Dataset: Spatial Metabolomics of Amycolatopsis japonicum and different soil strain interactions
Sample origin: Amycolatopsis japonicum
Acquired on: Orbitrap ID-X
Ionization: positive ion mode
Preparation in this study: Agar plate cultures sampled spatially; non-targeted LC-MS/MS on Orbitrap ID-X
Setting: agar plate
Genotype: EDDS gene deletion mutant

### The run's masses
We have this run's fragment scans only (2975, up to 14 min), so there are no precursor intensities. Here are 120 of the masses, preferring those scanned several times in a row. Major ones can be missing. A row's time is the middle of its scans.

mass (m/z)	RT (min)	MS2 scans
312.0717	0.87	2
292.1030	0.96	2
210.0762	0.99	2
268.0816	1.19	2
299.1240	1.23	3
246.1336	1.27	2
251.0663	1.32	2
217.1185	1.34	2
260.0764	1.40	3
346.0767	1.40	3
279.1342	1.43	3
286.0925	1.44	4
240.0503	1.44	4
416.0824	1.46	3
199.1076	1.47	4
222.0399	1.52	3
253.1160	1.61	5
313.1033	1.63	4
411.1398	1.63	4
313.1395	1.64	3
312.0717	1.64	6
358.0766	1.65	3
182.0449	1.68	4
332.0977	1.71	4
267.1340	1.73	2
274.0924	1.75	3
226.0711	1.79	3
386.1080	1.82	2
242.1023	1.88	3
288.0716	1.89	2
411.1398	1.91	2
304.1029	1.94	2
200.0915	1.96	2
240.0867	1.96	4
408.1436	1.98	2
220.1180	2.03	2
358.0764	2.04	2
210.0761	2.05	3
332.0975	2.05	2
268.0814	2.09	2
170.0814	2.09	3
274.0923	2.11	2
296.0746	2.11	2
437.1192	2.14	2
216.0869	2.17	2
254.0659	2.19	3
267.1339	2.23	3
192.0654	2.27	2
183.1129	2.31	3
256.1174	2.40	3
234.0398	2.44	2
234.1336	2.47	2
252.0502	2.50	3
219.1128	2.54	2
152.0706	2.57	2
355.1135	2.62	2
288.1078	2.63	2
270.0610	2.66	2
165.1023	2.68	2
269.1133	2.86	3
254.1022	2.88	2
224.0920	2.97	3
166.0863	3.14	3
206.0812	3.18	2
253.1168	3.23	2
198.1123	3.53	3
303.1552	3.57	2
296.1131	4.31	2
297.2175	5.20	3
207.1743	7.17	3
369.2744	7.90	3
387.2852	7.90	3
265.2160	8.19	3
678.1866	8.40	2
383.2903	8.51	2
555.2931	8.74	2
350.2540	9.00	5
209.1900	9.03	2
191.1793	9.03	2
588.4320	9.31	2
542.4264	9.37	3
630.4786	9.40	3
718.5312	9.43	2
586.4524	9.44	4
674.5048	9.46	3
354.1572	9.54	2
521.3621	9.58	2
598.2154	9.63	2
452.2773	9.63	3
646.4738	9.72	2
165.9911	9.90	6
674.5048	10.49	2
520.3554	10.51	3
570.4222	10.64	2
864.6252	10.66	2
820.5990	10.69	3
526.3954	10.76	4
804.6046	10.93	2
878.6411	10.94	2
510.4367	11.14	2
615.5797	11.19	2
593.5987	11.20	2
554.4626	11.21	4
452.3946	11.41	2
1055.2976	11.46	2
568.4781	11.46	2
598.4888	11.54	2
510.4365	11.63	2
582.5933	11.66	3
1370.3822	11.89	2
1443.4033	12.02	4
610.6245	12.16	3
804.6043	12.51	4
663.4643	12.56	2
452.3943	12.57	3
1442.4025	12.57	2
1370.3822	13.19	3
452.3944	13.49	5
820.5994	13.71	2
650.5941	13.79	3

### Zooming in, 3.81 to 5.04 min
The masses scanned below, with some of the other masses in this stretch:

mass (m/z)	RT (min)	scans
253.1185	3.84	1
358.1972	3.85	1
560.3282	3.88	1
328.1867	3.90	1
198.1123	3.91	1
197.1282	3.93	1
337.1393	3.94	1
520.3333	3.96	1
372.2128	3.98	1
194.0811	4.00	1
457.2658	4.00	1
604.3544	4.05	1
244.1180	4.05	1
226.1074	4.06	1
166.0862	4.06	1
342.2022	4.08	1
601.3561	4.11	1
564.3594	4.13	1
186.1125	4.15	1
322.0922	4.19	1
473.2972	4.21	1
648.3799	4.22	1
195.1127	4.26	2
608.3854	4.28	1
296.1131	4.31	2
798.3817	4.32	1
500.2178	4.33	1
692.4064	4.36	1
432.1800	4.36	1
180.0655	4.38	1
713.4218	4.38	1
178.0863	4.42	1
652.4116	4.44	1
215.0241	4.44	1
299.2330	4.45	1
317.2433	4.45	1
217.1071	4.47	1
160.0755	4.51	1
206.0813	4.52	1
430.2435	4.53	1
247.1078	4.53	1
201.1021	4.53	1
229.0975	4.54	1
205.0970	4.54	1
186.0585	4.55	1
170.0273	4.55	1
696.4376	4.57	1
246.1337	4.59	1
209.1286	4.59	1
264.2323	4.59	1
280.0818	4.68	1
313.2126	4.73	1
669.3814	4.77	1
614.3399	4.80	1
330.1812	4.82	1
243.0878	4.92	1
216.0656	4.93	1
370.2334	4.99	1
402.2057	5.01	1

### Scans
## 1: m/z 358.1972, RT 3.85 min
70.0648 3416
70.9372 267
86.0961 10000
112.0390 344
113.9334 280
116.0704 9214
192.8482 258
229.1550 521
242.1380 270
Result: Likely formula C16H27N3O6 ([M+H]+, ion C16H28N3O6+). Class: Carboxylic acids and derivatives.
Peak formulas, by exact mass: 70.0648 C4H8N+ | 86.0961 C5H12N+ | 116.0704 C5H10NO2+ | 229.1550 C11H21N2O3+ loss of C5H7NO3
Candidates for C16H27N3O6 [M+H]+, with the chance of each: CCC(C)C(NC(=O)C(CO)NC(C)=O)C(=O)N1CCCC1C(=O)O (in silico): 0.12 | something else: 0.88

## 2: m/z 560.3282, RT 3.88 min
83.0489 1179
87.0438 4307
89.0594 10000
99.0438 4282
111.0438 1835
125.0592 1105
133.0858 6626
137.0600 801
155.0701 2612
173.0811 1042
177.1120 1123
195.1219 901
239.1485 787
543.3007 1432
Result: Likely formula C24H46O13 ([M+NH4]+, ion C24H50NO13+).
Peak formulas, by exact mass: 83.0489 C5H7O+ | 87.0438 C4H7O2+ | 89.0594 C4H9O2+ | 99.0438 C5H7O2+ | 111.0438 C6H7O2+ | 125.0592 C7H9O2+ | 133.0858 C6H13O3+ | 137.0600 C8H9O2+ | 155.0701 C8H11O3+ | 173.0811 C8H13O4+ | 177.1120 C8H17O4+ | 195.1219 C8H19O5+ | 239.1485 C10H23O6+ | 543.3007 C24H47O13+ loss of NH3

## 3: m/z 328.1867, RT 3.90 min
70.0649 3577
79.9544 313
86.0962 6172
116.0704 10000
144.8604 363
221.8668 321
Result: Likely formula C15H25N3O5 ([M+H]+, ion C15H26N3O5+).
Peak formulas, by exact mass: 70.0649 C4H8N+ | 86.0962 C5H12N+ | 116.0704 C5H10NO2+

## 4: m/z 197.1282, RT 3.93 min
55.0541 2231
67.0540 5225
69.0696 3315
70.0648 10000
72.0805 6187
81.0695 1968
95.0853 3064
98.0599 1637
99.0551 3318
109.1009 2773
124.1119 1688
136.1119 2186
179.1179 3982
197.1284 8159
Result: Ion formula C10H17N2O2+; adduct and structure open.
Peak formulas, by exact mass: 55.0541 C4H7+ loss of C6H10N2O2 | 67.0540 C5H7+ loss of C5H10N2O2 | 69.0696 C5H9+ loss of C5H8N2O2 | 70.0648 C4H8N+ loss of C6H9NO2 | 72.0805 C4H10N+ loss of C6H7NO2 | 81.0695 C6H9+ loss of C4H8N2O2 | 95.0853 C7H11+ loss of C3H6N2O2 | 98.0599 C5H8NO+ loss of C5H9NO | 99.0551 C4H7N2O+ loss of C6H10O | 109.1009 C8H13+ loss of C2H4N2O2 | 124.1119 C8H14N+ loss of C2H3NO2 | 136.1119 C9H14N+ loss of CH3NO2 | 179.1179 C10H15N2O+ loss of H2O | 197.1284 C10H17N2O2+ (precursor)

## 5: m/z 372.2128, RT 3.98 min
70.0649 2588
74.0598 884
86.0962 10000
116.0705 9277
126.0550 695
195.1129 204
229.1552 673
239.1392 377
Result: Likely formula C17H29N3O6 ([M+H]+, ion C17H30N3O6+). Class: Carboxylic acids and derivatives.
Peak formulas, by exact mass: 70.0649 C4H8N+ | 74.0598 C3H8NO+ | 86.0962 C5H12N+ | 116.0705 C5H10NO2+ | 126.0550 C6H8NO2+ | 229.1552 C11H21N2O3+ loss of C6H9NO3

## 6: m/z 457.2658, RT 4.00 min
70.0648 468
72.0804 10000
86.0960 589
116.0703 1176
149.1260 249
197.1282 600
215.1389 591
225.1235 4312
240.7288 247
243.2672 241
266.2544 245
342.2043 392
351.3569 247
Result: Likely formula C21H36N4O7 ([M+H]+, ion C21H37N4O7+). Class: Carboxylic acids and derivatives.
Peak formulas, by exact mass: 70.0648 C4H8N+ | 72.0804 C4H10N+ | 86.0960 C5H12N+ | 116.0703 C5H10NO2+ | 197.1282 C10H17N2O2+ | 215.1389 C10H19N2O3+ | 225.1235 C11H17N2O3+

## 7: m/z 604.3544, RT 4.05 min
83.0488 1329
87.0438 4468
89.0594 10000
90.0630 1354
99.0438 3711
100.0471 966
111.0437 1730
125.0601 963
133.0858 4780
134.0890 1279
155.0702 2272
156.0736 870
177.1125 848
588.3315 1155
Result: Likely formula C26H50O14 ([M+NH4]+, ion C26H54NO14+).
Peak formulas, by exact mass: 83.0488 C5H7O+ | 87.0438 C4H7O2+ | 89.0594 C4H9O2+ | 99.0438 C5H7O2+ | 111.0437 C6H7O2+ | 125.0601 C7H9O2+ | 133.0858 C6H13O3+ | 155.0702 C8H11O3+ | 177.1125 C8H17O4+

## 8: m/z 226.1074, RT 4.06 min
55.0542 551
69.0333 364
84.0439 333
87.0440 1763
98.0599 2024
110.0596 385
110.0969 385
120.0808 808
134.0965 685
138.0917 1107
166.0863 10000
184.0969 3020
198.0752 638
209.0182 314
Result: Ion formula C11H16NO4+; adduct and structure open.
Peak formulas, by exact mass: 55.0542 C4H7+ loss of C7H9NO4 | 87.0440 C4H7O2+ loss of C7H9NO2 | 98.0599 C5H8NO+ loss of C6H8O3 | 120.0808 C8H10N+ loss of C3H6O4 | 134.0965 C9H12N+ loss of C2H4O4 | 138.0917 C8H12NO+ loss of C3H4O3 | 166.0863 C9H12NO2+ loss of C2H4O2 | 184.0969 C9H14NO3+ loss of C2H2O | 198.0752 C9H12NO4+ loss of C2H4

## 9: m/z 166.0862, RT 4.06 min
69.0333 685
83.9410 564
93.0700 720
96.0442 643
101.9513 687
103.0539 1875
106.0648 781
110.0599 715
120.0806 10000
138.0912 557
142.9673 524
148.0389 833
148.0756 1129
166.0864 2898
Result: Ion formula C9H12NO2+; adduct and structure open.
Peak formulas, by exact mass: 69.0333 C4H5O+ loss of C5H7NO | 93.0700 C7H9+ loss of C2H3NO2 | 96.0442 C5H6NO+ loss of C4H6O | 103.0539 C8H7+ loss of CH5NO2 | 106.0648 C7H8N+ loss of C2H4O2 | 110.0599 C6H8NO+ loss of C3H4O | 120.0806 C8H10N+ loss of CH2O2 | 138.0912 C8H12NO+ loss of CO | 148.0756 C9H10NO+ loss of H2O | 166.0864 C9H12NO2+ (precursor)

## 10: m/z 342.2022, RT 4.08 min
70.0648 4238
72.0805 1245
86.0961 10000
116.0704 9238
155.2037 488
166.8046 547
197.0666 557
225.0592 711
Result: Likely formula C16H27N3O5 ([M+H]+, ion C16H28N3O5+).
Peak formulas, by exact mass: 70.0648 C4H8N+ | 72.0805 C4H10N+ | 86.0961 C5H12N+ | 116.0704 C5H10NO2+

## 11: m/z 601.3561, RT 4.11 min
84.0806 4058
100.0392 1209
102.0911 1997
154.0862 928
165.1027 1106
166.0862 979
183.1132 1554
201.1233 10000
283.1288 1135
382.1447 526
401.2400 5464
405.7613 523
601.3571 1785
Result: Neutral formula C27H48N6O9 ([M+H]+); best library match deferrioxamine E, SMILES N1(O)CCCCCNC(=O)CCC(=O)N(O)CCCCCNC(=O)CCC(=O)N(O)CCCCCNC(=O)CCC1=O. Compound class: Phenylpropanoids and polyketides / Macrolactams.
Peak formulas, by exact mass: 84.0806 C5H10N+ | 100.0392 C4H6NO2+ | 102.0911 C5H12NO+ | 154.0862 C8H12NO2+ | 165.1027 C9H13N2O+ | 166.0862 C9H12NO2+ | 183.1132 C9H15N2O2+ | 201.1233 C9H17N2O3+ | 601.3571 C27H49N6O9+ (precursor)

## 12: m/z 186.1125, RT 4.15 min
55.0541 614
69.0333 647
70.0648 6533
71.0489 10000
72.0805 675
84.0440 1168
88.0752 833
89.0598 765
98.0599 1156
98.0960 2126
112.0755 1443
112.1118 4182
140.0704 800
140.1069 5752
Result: Ion formula C9H16NO3+; adduct and structure open.
Peak formulas, by exact mass: 55.0541 C4H7+ loss of C5H9NO3 | 69.0333 C4H5O+ loss of C5H11NO2 | 70.0648 C4H8N+ loss of C5H8O3 | 71.0489 C4H7O+ loss of C5H9NO2 | 72.0805 C4H10N+ loss of C5H6O3 | 84.0440 C4H6NO+ loss of C5H10O2 | 88.0752 C4H10NO+ loss of C5H6O2 | 89.0598 C4H9O2+ loss of C5H7NO | 98.0599 C5H8NO+ loss of C4H8O2 | 98.0960 C6H12N+ loss of C3H4O3 | 112.0755 C6H10NO+ loss of C3H6O2 | 112.1118 C7H14N+ loss of C2H2O3 | 140.0704 C7H10NO2+ loss of C2H6O | 140.1069 C8H14NO+ loss of CH2O2

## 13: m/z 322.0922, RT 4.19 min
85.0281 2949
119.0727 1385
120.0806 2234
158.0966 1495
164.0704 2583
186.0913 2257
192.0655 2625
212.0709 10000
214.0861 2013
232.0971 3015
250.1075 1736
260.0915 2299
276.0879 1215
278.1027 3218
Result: Ion formula C15H16NO7+; adduct and structure open.
Peak formulas, by exact mass: 85.0281 C4H5O2+ | 119.0727 C8H9N+• | 120.0806 C8H10N+ | 158.0966 C11H12N+ loss of C4H4O7 | 164.0704 C9H10NO2+ loss of C6H6O5 | 186.0913 C12H12NO+ loss of C3H4O6 | 192.0655 C10H10NO3+ loss of C5H6O4 | 212.0709 C13H10NO2+ loss of C2H6O5 | 214.0861 C13H12NO2+ loss of C2H4O5 | 232.0971 C13H14NO3+ loss of C2H2O4 | 250.1075 C13H16NO4+ loss of C2O3 | 260.0915 C14H14NO4+ loss of CH2O3 | 278.1027 C14H16NO5+ loss of CO2

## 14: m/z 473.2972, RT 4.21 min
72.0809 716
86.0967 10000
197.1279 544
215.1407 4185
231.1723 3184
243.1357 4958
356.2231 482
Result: Likely formula C22H40N4O7 ([M+H]+, ion C22H41N4O7+).
Peak formulas, by exact mass: 72.0809 C4H10N+ | 86.0967 C5H12N+ | 197.1279 C10H17N2O2+ | 215.1407 C13H17N3+• | 231.1723 C14H21N3+• | 243.1357 C14H17N3O+•

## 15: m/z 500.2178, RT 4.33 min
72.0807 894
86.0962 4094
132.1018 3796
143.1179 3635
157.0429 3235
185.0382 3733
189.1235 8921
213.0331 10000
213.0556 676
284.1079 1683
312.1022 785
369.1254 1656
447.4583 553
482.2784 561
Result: Low-mass fragments fit 143.1179 C7H15N2O+, 132.1018 C6H14NO2+, 86.0962 C5H12N+, 72.0807 C4H10N+. Often a marker: 86.0962 (leucine or isoleucine immonium); isomers are possible.

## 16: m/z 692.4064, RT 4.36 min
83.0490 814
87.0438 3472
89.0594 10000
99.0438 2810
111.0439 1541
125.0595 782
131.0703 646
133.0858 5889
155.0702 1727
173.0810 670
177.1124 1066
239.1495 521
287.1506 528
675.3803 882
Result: Likely formula C30H58O16 ([M+NH4]+, ion C30H62NO16+).
Peak formulas, by exact mass: 83.0490 C5H7O+ | 87.0438 C4H7O2+ | 89.0594 C4H9O2+ | 99.0438 C5H7O2+ | 111.0439 C6H7O2+ | 125.0595 C7H9O2+ | 131.0703 C6H11O3+ | 133.0858 C6H13O3+ | 155.0702 C8H11O3+ | 173.0810 C8H13O4+ | 177.1124 C8H17O4+ | 239.1495 C10H23O6+ | 675.3803 C30H59O16+ loss of NH3

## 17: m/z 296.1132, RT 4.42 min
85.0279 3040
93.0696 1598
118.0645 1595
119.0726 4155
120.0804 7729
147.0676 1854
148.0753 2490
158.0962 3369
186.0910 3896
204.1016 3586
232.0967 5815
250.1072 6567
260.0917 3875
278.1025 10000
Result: [M+H]+ of C14H17NO6; probably 2-[[(1R)-1-carboxy-2-phenylethyl]amino]pentanedioic acid, O=C(O)CCC(NC(Cc1ccccc1)C(=O)O)C(=O)O or a near isomer. Class: Carboxylic acids and derivatives.
Peak formulas, by exact mass: 85.0279 C4H5O2+ | 93.0696 C7H9+ | 118.0645 C8H8N+ loss of C6H10O6 | 119.0726 C8H9N+• | 120.0804 C8H10N+ loss of C6H8O6 | 147.0676 C9H9NO+• | 148.0753 C9H10NO+ loss of C5H8O5 | 158.0962 C11H12N+ loss of C3H6O6 | 186.0910 C12H12NO+ loss of C2H6O5 | 204.1016 C12H14NO2+ loss of C2H4O4 | 232.0967 C13H14NO3+ loss of CH2O2 + H2O | 250.1072 C13H16NO4+ loss of CH2O2 | 260.0917 C14H14NO4+ loss of 2 H2O | 278.1025 C14H16NO5+ loss of H2O
Candidates for C14H17NO6 [M+H]+, with the chance of each: 2-[[(1R)-1-carboxy-2-phenylethyl]amino]pentanedioic acid, O=C(O)CCC(NC(Cc1ccccc1)C(=O)O)C(=O)O: 0.46 | something else: 0.54

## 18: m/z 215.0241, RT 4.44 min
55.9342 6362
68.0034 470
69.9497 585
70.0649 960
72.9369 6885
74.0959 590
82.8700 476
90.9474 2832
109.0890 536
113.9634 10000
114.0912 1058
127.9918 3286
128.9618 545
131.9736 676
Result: Likely inorganic or metal-containing ion.

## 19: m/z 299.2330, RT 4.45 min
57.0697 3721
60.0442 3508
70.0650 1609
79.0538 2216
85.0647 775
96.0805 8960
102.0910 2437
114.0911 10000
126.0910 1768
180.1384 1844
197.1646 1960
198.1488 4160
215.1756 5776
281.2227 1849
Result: Likely formula C16H30N2O3 ([M+H]+, ion C16H31N2O3+).
Peak formulas, by exact mass: 57.0697 C4H9+ | 60.0442 C2H6NO+ | 70.0650 C4H8N+ | 79.0538 C6H7+ | 85.0647 C5H9O+ | 96.0805 C6H10N+ | 102.0910 C5H12NO+ loss of C11H19NO2 | 114.0911 C6H12NO+ loss of C10H19NO2 | 126.0910 C7H12NO+ loss of C9H19NO2 | 180.1384 C11H18NO+ loss of C5H13NO2 | 197.1646 C11H21N2O+ loss of C5H10O2 | 198.1488 C11H20NO2+ loss of C5H11NO | 215.1756 C11H23N2O2+ loss of C5H8O | 281.2227 C16H29N2O2+ loss of H2O

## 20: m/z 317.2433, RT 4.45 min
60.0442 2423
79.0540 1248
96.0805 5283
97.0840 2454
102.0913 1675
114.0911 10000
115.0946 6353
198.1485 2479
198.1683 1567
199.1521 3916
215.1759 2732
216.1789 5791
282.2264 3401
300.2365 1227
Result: Ion formula probably C16H33N2O4+.
Peak formulas, by exact mass: 60.0442 C2H6NO+ | 79.0540 C6H7+ | 96.0805 C6H10N+ | 102.0913 C5H12NO+ | 114.0911 C6H12NO+ | 198.1485 C11H20NO2+ loss of C5H13NO2 | 215.1759 C11H23N2O2+ loss of C5H10O2

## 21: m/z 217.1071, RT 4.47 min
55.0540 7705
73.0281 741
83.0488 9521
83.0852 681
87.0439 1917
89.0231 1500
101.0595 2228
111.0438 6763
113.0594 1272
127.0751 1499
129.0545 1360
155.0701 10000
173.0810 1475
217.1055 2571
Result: Likely formula C10H16O5 ([M+H]+, ion C10H17O5+).
Peak formulas, by exact mass: 55.0540 C4H7+ loss of C6H10O5 | 73.0281 C3H5O2+ loss of C7H12O3 | 83.0488 C5H7O+ loss of C5H10O4 | 83.0852 C6H11+ loss of C4H6O5 | 87.0439 C4H7O2+ loss of C6H10O3 | 89.0231 C3H5O3+ loss of C7H12O2 | 101.0595 C5H9O2+ loss of C5H8O3 | 111.0438 C6H7O2+ loss of C4H10O3 | 113.0594 C6H9O2+ loss of C4H8O3 | 127.0751 C7H11O2+ loss of C3H6O3 | 129.0545 C6H9O3+ loss of C4H8O2 | 155.0701 C8H11O3+ loss of C2H6O2 | 173.0810 C8H13O4+ loss of C2H4O | 217.1055 C10H17O5+ (precursor)

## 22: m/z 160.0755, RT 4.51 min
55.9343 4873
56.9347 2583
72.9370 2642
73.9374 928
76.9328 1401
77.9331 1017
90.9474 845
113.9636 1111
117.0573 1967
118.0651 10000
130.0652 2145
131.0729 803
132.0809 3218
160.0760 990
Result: Ion formula C10H10NO+; adduct and structure open. May be an in-source fragment.
Peak formulas, by exact mass: 117.0573 C8H7N+• | 118.0651 C8H8N+ loss of C2H2O | 130.0652 C9H8N+ loss of CH2O | 132.0809 C9H10N+ loss of CO | 160.0760 C10H10NO+ (precursor)

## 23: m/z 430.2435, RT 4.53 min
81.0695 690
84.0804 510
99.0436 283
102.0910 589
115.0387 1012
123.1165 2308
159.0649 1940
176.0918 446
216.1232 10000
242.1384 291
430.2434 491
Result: Ion formula C21H36NO8+; adduct and structure open. Class: Carboxylic acids and derivatives.
Peak formulas, by exact mass: 81.0695 C6H9+ | 84.0804 C5H10N+ | 102.0910 C5H12NO+ | 115.0387 C5H7O3+ | 123.1165 C9H15+ | 159.0649 C7H11O4+ | 176.0918 C7H14NO4+ | 216.1232 C10H18NO4+ | 430.2434 C21H36NO8+ (precursor)

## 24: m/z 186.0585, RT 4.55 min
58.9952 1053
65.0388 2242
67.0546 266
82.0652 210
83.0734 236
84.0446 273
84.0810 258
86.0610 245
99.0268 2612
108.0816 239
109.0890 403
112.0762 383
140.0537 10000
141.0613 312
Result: Ion formula C8H12NO2S+; adduct and structure open.

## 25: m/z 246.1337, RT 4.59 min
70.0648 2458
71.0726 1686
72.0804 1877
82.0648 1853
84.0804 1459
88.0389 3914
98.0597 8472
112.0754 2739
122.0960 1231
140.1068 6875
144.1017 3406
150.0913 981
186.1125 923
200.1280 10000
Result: Likely formula C11H19NO5 ([M+H]+, ion C11H20NO5+). Class: Carboxylic acids and derivatives.
Peak formulas, by exact mass: 70.0648 C4H8N+ loss of C7H12O5 | 72.0804 C4H10N+ loss of C7H10O5 | 82.0648 C5H8N+ loss of C6H12O5 | 84.0804 C5H10N+ loss of C6H10O5 | 88.0389 C3H6NO2+ loss of C8H14O3 | 98.0597 C5H8NO+ loss of C6H12O4 | 112.0754 C6H10NO+ loss of C5H10O4 | 122.0960 C8H12N+ loss of C3H8O5 | 140.1068 C8H14NO+ loss of C3H6O4 | 144.1017 C7H14NO2+ loss of C4H6O3 | 150.0913 C9H12NO+ | 186.1125 C9H16NO3+ loss of C2H4O2 | 200.1280 C10H18NO3+ loss of CH2O2

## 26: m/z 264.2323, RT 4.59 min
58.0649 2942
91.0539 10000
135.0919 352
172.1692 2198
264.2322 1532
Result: Likely formula C17H30NO ([M]+, ion C17H30NO+). Class: Benzene and substituted derivatives.
Peak formulas, by exact mass: 58.0649 C3H8N+ | 91.0539 C7H7+ loss of C10H23NO | 172.1692 C10H22NO+ loss of C7H8 | 264.2322 C17H30NO+ (precursor)
Candidates for C17H30NO [M]+, with the chance of each: C[N+](C)(CCCCCCCCO)Cc1ccccc1 (in silico): 0.23 | something else: 0.77

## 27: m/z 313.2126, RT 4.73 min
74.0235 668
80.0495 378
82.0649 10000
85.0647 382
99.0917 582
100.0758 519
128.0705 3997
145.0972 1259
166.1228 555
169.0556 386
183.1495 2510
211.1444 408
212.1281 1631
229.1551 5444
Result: Likely formula C16H28N2O4 ([M+H]+, ion C16H29N2O4+). Class: Carboxylic acids and derivatives.
Peak formulas, by exact mass: 74.0235 C2H4NO2+ | 82.0649 C5H8N+ | 99.0917 C5H11N2+ | 100.0758 C5H10NO+ | 128.0705 C6H10NO2+ loss of C10H19NO2 | 145.0972 C6H13N2O2+ loss of C10H16O2 | 166.1228 C10H16NO+ loss of C6H13NO3 | 183.1495 C10H19N2O+ loss of C6H10O3 | 211.1444 C11H19N2O2+ loss of C5H10O2 | 212.1281 C11H18NO3+ loss of C5H11NO | 229.1551 C11H21N2O3+ loss of C5H8O

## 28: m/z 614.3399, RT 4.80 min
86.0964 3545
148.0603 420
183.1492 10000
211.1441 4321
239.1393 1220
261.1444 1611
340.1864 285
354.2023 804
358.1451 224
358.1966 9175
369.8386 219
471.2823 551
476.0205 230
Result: Low-mass fragments fit 86.0964 C5H12N+. Often a marker: 86.0964 (leucine or isoleucine immonium); isomers are possible.

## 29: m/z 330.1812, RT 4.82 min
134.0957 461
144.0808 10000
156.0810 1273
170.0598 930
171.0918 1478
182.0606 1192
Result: Likely formula C18H23N3O3 ([M+H]+, ion C18H24N3O3+). Class: Carboxylic acids and derivatives.
Peak formulas, by exact mass: 134.0957 C9H12N+ loss of C9H12N2O3 | 144.0808 C10H10N+ loss of C8H14N2O3 | 156.0810 C11H10N+ loss of C7H14N2O3 | 170.0598 C11H8NO+ loss of C7H16N2O2 | 171.0918 C11H11N2+ loss of C7H13NO3 | 182.0606 C12H8NO+ loss of C6H16N2O2
Candidates for C18H23N3O3 [M+H]+, with the chance of each: CC(C)CC(NC(=O)C1Cc2c([nH]c3ccccc23)CN1)C(=O)O (in silico): 0.10 | CCC(C)C(NC(=O)C1Cc2c([nH]c3ccccc23)CN1)C(=O)O (in silico): 0.03 | something else: 0.87

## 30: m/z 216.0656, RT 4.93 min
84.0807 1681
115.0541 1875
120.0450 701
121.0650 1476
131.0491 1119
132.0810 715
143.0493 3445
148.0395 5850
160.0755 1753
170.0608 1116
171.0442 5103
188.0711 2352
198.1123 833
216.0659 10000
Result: Likely formula C12H9NO3 ([M+H]+, ion C12H10NO3+).
Peak formulas, by exact mass: 115.0541 C9H7+ loss of C3H3NO3 | 120.0450 C7H6NO+ loss of C5H4O2 | 131.0491 C9H7O+ loss of C3H3NO2 | 132.0810 C9H10N+ loss of C3O3 | 143.0493 C10H7O+ loss of C2H3NO2 | 148.0395 C8H6NO2+ loss of C4H4O | 160.0755 C10H10NO+ loss of C2O2 | 171.0442 C11H7O2+ loss of CH3NO | 188.0711 C11H10NO2+ loss of CO | 216.0659 C12H10NO3+ (precursor)

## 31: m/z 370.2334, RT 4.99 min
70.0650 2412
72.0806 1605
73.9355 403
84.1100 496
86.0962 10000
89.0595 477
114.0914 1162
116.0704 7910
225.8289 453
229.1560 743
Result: Likely formula C18H31N3O5 ([M+H]+, ion C18H32N3O5+). Class: Carboxylic acids and derivatives.
Peak formulas, by exact mass: 70.0650 C4H8N+ | 72.0806 C4H10N+ | 86.0962 C5H12N+ | 114.0914 C6H12NO+ | 116.0704 C5H10NO2+

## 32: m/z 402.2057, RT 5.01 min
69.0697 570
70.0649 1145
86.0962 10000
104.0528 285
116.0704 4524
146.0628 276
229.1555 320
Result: Likely formula C18H31N3O5S ([M+H]+, ion C18H32N3O5S+). Class: Carboxylic acids and derivatives.
Peak formulas, by exact mass: 69.0697 C5H9+ | 70.0649 C4H8N+ | 86.0962 C5H12N+ | 116.0704 C5H10NO2+
Candidates for C18H31N3O5S [M+H]+, with the chance of each: CCC(C)C(NC(=O)C(CCSC)NC(C)=O)C(=O)N1CCCC1C(=O)O (in silico): 0.20 | CSCCC(NC(C)=O)C(=O)NC(CC(C)C)C(=O)N1CCCC1C(=O)O (in silico): 0.03 | something else: 0.77

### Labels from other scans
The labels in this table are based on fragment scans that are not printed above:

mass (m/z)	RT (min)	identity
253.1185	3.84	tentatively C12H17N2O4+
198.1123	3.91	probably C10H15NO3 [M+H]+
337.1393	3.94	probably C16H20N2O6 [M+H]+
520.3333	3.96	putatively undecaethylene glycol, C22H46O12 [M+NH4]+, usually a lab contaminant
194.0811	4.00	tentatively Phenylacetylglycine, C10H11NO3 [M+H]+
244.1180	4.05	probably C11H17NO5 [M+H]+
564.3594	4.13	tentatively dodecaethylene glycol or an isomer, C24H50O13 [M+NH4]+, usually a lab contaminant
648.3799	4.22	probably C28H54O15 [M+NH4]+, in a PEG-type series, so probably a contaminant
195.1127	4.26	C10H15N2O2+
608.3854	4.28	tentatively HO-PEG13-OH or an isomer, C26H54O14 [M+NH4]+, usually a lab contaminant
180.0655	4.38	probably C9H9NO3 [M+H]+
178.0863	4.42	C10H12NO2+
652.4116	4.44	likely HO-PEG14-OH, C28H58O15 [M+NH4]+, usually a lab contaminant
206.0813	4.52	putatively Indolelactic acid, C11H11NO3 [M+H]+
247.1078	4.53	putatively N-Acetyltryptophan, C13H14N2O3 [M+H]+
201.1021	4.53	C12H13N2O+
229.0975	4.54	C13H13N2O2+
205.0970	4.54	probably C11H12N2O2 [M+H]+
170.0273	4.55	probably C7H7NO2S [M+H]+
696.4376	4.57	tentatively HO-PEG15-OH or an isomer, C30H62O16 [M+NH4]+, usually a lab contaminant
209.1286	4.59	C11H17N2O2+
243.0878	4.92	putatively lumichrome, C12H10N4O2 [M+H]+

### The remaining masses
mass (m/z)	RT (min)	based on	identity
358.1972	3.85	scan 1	probably C16H27N3O6 [M+H]+
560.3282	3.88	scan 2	probably C24H46O13 [M+NH4]+, in a PEG-type series, so probably a contaminant
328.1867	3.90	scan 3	probably C15H25N3O5 [M+H]+
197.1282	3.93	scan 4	C10H17N2O2+
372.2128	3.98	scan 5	probably C17H29N3O6 [M+H]+
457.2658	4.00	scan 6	probably C21H36N4O7 [M+H]+
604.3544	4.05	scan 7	probably C26H50O14 [M+NH4]+, in a PEG-type series, so probably a contaminant
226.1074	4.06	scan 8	C11H16NO4+
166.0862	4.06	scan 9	C9H12NO2+
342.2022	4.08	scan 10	probably C16H27N3O5 [M+H]+
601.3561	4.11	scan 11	putatively deferrioxamine E, C27H48N6O9 [M+H]+
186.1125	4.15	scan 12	C9H16NO3+
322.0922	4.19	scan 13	C15H16NO7+
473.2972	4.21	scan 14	probably C22H40N4O7 [M+H]+
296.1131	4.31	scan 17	likely 2-[[(1R)-1-carboxy-2-phenylethyl]amino]pentanedioic acid or an isomer, C14H17NO6 [M+H]+
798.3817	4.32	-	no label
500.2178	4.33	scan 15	no label
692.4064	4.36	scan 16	probably C30H58O16 [M+NH4]+, in a PEG-type series, so probably a contaminant
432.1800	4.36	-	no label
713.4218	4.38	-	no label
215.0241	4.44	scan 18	probably an inorganic or metal-containing ion
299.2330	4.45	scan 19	probably C16H30N2O3 [M+H]+
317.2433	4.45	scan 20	tentatively C16H33N2O4+
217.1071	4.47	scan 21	probably C10H16O5 [M+H]+
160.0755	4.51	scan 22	probably C10H10NO+
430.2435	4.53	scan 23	C21H36NO8+
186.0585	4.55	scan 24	probably C8H12NO2S+
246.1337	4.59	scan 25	probably C11H19NO5 [M+H]+
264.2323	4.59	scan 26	probably C17H30NO [M]+
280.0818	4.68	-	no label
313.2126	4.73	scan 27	probably C16H28N2O4 [M+H]+
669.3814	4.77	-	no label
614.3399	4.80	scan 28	no label
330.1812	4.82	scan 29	probably C18H23N3O3 [M+H]+
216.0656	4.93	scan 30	probably C12H9NO3 [M+H]+
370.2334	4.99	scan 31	probably C18H31N3O5 [M+H]+
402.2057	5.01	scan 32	probably C18H31N3O5S [M+H]+